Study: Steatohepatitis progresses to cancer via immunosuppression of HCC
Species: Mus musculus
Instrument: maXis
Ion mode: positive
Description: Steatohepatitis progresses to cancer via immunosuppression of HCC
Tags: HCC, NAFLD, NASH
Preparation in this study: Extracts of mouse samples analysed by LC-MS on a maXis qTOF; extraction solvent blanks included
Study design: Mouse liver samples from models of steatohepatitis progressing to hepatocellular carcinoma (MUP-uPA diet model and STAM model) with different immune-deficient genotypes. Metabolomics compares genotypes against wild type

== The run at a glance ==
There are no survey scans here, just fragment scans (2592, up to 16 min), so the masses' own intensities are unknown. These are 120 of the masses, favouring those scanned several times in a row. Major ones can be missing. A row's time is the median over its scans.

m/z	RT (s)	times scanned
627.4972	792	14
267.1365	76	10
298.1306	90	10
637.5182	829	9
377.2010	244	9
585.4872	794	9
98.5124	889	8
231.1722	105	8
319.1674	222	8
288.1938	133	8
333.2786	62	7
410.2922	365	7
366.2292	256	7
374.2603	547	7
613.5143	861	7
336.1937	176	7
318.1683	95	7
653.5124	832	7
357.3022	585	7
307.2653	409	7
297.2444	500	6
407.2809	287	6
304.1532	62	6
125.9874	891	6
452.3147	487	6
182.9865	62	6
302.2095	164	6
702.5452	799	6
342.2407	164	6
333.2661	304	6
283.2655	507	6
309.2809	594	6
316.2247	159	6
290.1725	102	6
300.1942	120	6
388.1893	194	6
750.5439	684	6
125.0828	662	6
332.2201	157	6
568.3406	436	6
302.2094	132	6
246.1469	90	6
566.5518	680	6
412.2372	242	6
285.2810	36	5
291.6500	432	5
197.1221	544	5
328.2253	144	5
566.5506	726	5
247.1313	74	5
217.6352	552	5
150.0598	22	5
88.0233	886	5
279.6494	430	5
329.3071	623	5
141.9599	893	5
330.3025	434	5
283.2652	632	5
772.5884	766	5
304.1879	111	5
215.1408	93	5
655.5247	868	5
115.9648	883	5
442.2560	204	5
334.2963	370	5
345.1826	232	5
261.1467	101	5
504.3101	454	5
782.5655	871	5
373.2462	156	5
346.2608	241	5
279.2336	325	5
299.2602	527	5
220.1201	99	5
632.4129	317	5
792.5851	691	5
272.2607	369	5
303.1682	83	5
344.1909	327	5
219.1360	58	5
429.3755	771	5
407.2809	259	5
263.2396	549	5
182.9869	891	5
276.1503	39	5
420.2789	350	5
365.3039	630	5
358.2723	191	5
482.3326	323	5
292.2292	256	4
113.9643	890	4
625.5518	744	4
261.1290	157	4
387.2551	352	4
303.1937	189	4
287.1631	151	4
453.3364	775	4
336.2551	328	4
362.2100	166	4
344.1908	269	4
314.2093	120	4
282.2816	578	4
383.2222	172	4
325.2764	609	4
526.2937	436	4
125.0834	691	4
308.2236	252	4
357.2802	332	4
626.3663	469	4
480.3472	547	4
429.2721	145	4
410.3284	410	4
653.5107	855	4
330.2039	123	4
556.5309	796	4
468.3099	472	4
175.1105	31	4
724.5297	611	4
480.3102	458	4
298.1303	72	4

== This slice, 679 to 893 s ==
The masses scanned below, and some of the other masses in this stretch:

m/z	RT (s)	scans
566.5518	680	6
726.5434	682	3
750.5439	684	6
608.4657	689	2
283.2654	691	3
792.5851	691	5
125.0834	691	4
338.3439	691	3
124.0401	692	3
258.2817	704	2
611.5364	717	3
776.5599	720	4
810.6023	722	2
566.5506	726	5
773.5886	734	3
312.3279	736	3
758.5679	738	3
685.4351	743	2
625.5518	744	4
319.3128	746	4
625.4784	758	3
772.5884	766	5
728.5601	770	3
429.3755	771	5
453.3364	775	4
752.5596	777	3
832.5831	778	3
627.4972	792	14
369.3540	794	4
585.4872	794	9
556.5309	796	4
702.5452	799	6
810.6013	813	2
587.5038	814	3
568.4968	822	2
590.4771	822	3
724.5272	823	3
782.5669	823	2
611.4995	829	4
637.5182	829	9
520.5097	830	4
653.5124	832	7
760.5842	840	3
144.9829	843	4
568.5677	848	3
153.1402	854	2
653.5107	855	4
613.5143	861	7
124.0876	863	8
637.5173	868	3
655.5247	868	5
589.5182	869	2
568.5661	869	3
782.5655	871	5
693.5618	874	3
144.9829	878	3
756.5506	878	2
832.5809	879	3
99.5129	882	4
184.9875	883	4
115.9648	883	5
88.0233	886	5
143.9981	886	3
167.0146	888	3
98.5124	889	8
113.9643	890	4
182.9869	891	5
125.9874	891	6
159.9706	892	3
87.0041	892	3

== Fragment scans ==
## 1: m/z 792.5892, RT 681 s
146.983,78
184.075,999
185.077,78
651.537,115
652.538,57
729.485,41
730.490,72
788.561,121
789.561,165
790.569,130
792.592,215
Probably PC O-38:6, C46H82NO7P, as [M+H]+. Confidence 0.82.
Peaks: 792.592 precursor | 146.983 C4H4O4P+

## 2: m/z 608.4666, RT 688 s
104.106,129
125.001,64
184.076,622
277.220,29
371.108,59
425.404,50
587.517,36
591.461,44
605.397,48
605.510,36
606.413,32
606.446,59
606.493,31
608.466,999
Probably LPC 24:0, C32H66NO7P, as [M+H]+. Confidence 0.74.
Peaks: 608.466 precursor | 425.404 C27H53O3+ | 277.220 C18H29O2+ | 125.001 C2H6O4P+ | 104.106 C5H14NO+

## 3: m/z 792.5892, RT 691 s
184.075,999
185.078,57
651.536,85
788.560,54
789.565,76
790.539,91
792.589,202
Probably PC O-38:6, C46H82NO7P, as [M+H]+. Confidence 0.84.

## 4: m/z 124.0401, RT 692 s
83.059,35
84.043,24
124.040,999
Ion formula probably C6H6NO2+. A better scan would help confirm this.

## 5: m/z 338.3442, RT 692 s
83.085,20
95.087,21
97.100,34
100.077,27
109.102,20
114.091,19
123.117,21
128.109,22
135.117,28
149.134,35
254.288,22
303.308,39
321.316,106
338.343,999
Probably FA 22:1 amide, C22H43NO, as [M+H]+. Confidence 0.87.
Peaks: 338.343 precursor | 321.316 C22H41O+ | 303.308 C22H39+ | 254.288 C17H36N+ | 149.134 C11H17+ | 135.117 C10H15+ | 128.109 C7H14NO+ | 123.117 C9H15+ | 114.091 C6H12NO+ | 109.102 C8H13+ | 100.077 C5H10NO+ | 97.100 C7H13+ | 95.087 C7H11+ | 83.085 C6H11+

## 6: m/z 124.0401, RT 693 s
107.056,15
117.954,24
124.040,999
Ion formula probably C6H6NO2+. A better scan would help confirm this.

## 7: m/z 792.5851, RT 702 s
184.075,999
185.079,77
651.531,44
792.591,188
Likely formula C42H82NO10P ([M+H]+, ion C42H83NO10P+). Confidence 0.79. Class: Glycerophospholipids.
Peaks: 651.531 C36H76O7P+

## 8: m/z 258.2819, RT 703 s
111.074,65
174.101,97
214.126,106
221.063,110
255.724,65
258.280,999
Ion formula probably C16H36NO+. A better scan would help confirm this.

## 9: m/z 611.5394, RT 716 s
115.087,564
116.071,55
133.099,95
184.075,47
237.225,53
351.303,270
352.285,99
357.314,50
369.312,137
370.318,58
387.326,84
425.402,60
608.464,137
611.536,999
Likely NAOrn 15:0/16:0, CCCCCCCCCCCCCCC(=O)OC(CCCCCCCC)CCCCCCC(=O)NC(CCCN)C(=O)O or a close isomer (C36H70N2O5, [M+H]+). Confidence 0.74.
Peaks: 611.536 precursor | 425.402 C27H53O3+ | 387.326 C21H43N2O4+ | 369.312 C21H41N2O3+ | 357.314 C20H41N2O3+ | 352.285 C21H38NO3+ | 351.303 C21H39N2O2+ | 184.075 C12H10NO+ | 133.099 C5H13N2O2+ | 116.071 C5H10NO2+ | 115.087 C5H11N2O+
Ranked candidates for C36H70N2O5 [M+H]+: 20% NAOrn 15:0/16:0, CCCCCCCCCCCCCCC(=O)OC(CCCCCCCC)CCCCCCC(=O)NC(CCCN)C(=O)O | 13% 5-amino-2-(9-decanoyloxyhenicosanoylamino)pentanoic acid, CCCCCCCCCCCCC(CCCCCCCC(=O)NC(CCCN)C(=O)O)OC(=O)CCCCCCCCC | 7% 5-amino-2-(9-undecanoyloxyicosanoylamino)pentanoic acid, CCCCCCCCCCCC(CCCCCCCC(=O)NC(CCCN)C(=O)O)OC(=O)CCCCCCCCCC | 5% 5-amino-2-(9-dodecanoyloxynonadecanoylamino)pentanoic acid, CCCCCCCCCCCC(=O)OC(CCCCCCCCCC)CCCCCCCC(=O)NC(CCCN)C(=O)O | 3% 5-amino-2-(9-tridecanoyloxyoctadecanoylamino)pentanoic acid, CCCCCCCCCCCCC(=O)OC(CCCCCCCCC)CCCCCCCC(=O)NC(CCCN)C(=O)O | 52% not listed

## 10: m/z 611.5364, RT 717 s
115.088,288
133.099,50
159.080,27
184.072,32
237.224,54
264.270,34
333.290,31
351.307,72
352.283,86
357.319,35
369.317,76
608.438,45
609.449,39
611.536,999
Tentatively CCCCCCCCCCCCCC(=O)OC(CCCCCCCC)CCCCCCCC(=O)NC(CCCN)C(=O)O or a related isomer (C36H70N2O5, [M+H]+). Confidence 0.51. Class: Carboxylic acids and derivatives.
Peaks: 611.536 precursor | 369.317 C21H41N2O3+ | 352.283 C21H38NO3+ | 333.290 C21H37N2O+ | 264.270 C18H34N+ | 237.224 C16H29O+ | 159.080 C11H11O+ | 133.099 C5H13N2O2+ | 115.088 C5H11N2O+
Ranked candidates for C36H70N2O5 [M+H]+: 22% CCCCCCCCCCCCCC(=O)OC(CCCCCCCC)CCCCCCCC(=O)NC(CCCN)C(=O)O | 19% NAOrn 15:0/16:0, CCCCCCCCCCCCCCC(=O)OC(CCCCCCCC)CCCCCCC(=O)NC(CCCN)C(=O)O | 6% 5-amino-2-(9-decanoyloxyhenicosanoylamino)pentanoic acid, CCCCCCCCCCCCC(CCCCCCCC(=O)NC(CCCN)C(=O)O)OC(=O)CCCCCCCCC | 5% 5-amino-2-(9-undecanoyloxyicosanoylamino)pentanoic acid, CCCCCCCCCCCC(CCCCCCCC(=O)NC(CCCN)C(=O)O)OC(=O)CCCCCCCCCC | 4% 5-amino-2-(7-henicosanoyloxydecanoylamino)pentanoic acid, CCCCCCCCCCCCCCCCCCCCC(=O)OC(CCC)CCCCCC(=O)NC(CCCN)C(=O)O | 44% not listed

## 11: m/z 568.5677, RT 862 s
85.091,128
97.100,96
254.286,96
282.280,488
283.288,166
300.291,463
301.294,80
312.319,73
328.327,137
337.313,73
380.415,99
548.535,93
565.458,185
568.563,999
Ion formula probably C36H74NO3+. Confidence 0.56.
Peaks: 568.563 precursor | 300.291 C18H38NO2+ | 282.280 C18H36NO+ | 254.286 C17H36N+ | 97.100 C7H13+

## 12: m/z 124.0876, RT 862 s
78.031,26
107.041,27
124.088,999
The ion is C6H10N3+. A better scan would help confirm this.

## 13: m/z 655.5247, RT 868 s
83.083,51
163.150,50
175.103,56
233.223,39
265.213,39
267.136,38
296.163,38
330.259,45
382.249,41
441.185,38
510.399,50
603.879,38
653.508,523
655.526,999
Ion formula probably C40H72NaO5+. A better scan would help confirm this.

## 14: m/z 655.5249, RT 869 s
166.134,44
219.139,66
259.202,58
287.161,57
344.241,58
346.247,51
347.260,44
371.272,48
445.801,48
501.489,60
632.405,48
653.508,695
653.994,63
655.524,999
Ion formula probably C40H72NaO5+. A better scan would help confirm this.

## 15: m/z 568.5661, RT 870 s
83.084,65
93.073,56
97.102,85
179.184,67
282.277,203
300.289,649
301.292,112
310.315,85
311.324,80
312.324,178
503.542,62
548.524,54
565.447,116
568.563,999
Ion formula probably C36H74NO3+. Confidence 0.55.
Peaks: 568.563 precursor | 312.324 C20H42NO+ | 310.315 C20H40NO+ | 300.289 C18H38NO2+ | 282.277 C18H36NO+ | 97.102 C7H13+

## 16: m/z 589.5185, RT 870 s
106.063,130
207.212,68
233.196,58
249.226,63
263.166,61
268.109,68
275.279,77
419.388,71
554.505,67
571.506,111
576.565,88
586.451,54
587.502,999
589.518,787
Ion formula probably C38H69O4+. A better scan would help confirm this.

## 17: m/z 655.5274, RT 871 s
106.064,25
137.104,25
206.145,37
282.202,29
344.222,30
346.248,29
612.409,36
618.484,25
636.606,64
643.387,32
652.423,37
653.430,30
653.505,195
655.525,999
Ion formula probably C40H72NaO5+. A better scan would help confirm this.

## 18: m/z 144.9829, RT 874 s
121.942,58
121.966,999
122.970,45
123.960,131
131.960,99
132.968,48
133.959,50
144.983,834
Ion formula probably C5H2N2NaS+. A better scan would help confirm this. Much of the strong signal is not assigned to this ion.

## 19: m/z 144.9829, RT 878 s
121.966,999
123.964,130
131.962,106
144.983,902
Ion formula probably C5H2N2NaS+. A better scan would help confirm this. Much of the strong signal is not assigned to this ion.

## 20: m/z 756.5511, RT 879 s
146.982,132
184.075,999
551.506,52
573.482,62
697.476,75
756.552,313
Ion formula probably C42H79NO8P+. A better scan would help confirm this. Confidence 0.57.
Peaks: 756.552 precursor | 697.476 C39H70O8P+ | 551.506 C35H67O4+

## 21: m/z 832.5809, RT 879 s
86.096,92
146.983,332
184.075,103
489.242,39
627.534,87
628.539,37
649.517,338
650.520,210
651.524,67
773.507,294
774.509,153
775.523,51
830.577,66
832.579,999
Ion formula probably C46H84NNaO8P+. Confidence 0.61.
Peaks: 775.523 C43H77NaO8P+ | 774.509 C42H74NNaO8P+ | 773.507 C43H75NaO8P+ | 489.242 C25H39NaO6P+ | 86.096 C5H12N+

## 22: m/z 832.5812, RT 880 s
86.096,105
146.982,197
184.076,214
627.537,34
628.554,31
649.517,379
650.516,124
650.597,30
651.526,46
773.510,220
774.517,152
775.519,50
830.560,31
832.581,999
Ion formula probably C46H84NNaO8P+. Confidence 0.61.
Peaks: 832.581 precursor | 773.510 C43H75NaO8P+ | 146.982 C2H5NaO4P+ | 86.096 C5H12N+

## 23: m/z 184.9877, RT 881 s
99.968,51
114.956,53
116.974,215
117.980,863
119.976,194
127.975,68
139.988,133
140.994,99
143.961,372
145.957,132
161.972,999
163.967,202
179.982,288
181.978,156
Reads as inorganic or metal-containing ion. Confidence 0.80.

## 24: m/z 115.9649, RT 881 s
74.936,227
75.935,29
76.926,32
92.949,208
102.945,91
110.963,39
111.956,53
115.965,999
Reads as inorganic or metal-containing ion. Confidence 0.80.

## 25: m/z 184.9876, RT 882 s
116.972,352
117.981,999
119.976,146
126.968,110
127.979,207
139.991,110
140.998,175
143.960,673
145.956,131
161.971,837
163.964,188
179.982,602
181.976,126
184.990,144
Reads as inorganic or metal-containing ion. Confidence 0.80.

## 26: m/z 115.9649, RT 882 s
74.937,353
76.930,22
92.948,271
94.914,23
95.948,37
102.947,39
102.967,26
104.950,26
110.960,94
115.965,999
Reads as inorganic or metal-containing ion. Confidence 0.80.

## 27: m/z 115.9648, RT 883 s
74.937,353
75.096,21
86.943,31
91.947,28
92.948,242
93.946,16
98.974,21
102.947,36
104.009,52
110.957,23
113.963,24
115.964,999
Reads as inorganic or metal-containing ion. Confidence 0.80.

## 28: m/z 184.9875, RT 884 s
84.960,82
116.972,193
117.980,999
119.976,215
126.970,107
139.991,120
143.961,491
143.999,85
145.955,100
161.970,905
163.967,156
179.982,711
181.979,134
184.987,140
Reads as inorganic or metal-containing ion. Confidence 0.80.

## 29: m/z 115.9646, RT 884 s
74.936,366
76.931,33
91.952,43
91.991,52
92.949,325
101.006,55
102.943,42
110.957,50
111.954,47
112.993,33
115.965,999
Reads as inorganic or metal-containing ion. Confidence 0.80.

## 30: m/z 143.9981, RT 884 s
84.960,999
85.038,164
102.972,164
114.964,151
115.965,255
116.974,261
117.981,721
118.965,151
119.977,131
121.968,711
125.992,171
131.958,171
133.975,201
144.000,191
Reads as inorganic or metal-containing ion. Confidence 0.80.

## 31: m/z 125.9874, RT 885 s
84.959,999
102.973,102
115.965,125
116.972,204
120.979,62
Reads as inorganic or metal-containing ion. Confidence 0.80.

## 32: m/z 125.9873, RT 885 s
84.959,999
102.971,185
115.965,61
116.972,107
Reads as inorganic or metal-containing ion. A better scan would help confirm this. Confidence 0.78.

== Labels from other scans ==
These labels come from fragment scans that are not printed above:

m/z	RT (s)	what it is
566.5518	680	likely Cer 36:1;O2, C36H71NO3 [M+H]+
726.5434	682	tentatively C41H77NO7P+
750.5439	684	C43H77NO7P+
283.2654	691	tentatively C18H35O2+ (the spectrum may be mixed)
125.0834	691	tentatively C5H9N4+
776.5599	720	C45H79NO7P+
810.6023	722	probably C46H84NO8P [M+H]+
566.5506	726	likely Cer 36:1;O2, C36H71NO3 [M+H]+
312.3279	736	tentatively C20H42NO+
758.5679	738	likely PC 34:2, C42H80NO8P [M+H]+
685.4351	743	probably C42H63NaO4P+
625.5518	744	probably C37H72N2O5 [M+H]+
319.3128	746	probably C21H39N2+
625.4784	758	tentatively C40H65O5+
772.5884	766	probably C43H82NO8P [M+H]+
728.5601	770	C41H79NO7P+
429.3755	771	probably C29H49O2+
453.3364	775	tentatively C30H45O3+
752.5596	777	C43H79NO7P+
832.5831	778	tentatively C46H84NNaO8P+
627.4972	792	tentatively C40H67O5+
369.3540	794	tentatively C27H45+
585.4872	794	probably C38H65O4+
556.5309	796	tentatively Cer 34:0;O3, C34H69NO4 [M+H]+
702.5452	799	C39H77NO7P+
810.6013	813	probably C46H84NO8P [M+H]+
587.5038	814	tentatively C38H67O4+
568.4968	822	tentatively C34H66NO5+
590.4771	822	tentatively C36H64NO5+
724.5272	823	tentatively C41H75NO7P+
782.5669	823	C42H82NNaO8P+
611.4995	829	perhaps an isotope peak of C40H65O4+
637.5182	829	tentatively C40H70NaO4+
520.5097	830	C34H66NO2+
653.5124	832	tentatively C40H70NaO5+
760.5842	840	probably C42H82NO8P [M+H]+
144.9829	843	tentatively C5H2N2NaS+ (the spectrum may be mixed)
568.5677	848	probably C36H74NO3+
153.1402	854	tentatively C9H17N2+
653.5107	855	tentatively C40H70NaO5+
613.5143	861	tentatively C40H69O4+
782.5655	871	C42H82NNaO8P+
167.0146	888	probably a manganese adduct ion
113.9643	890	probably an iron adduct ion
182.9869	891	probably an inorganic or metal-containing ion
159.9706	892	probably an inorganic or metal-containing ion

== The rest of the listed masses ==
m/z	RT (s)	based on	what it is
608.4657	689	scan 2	likely LPC 24:0, C32H66NO7P [M+H]+
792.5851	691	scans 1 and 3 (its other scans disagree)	likely PC O-38:6, C46H82NO7P [M+H]+
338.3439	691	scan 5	likely FA 22:1 amide, C22H43NO [M+H]+, usually a lab contaminant
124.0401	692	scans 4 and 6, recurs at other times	tentatively C6H6NO2+ (perhaps background, or a peak's tail)
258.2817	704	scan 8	tentatively C16H36NO+
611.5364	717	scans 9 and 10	likely NAOrn 15:0/16:0 or an isomer, C36H70N2O5 [M+H]+
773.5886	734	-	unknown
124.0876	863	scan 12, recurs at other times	probably C6H10N3+ (perhaps background, or a peak's tail)
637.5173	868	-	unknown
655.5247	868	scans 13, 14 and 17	tentatively C40H72NaO5+
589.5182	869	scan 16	tentatively C38H69O4+
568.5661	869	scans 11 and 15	tentatively C36H74NO3+
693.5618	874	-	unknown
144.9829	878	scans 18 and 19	tentatively C5H2N2NaS+ (the spectrum may be mixed)
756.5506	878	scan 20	tentatively C42H79NO8P+
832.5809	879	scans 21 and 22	tentatively C46H84NNaO8P+
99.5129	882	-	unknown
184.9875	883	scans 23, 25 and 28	probably an inorganic or metal-containing ion
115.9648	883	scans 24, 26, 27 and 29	probably an inorganic or metal-containing ion
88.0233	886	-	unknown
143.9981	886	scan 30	probably an inorganic or metal-containing ion
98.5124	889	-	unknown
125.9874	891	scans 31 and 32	probably an inorganic or metal-containing ion
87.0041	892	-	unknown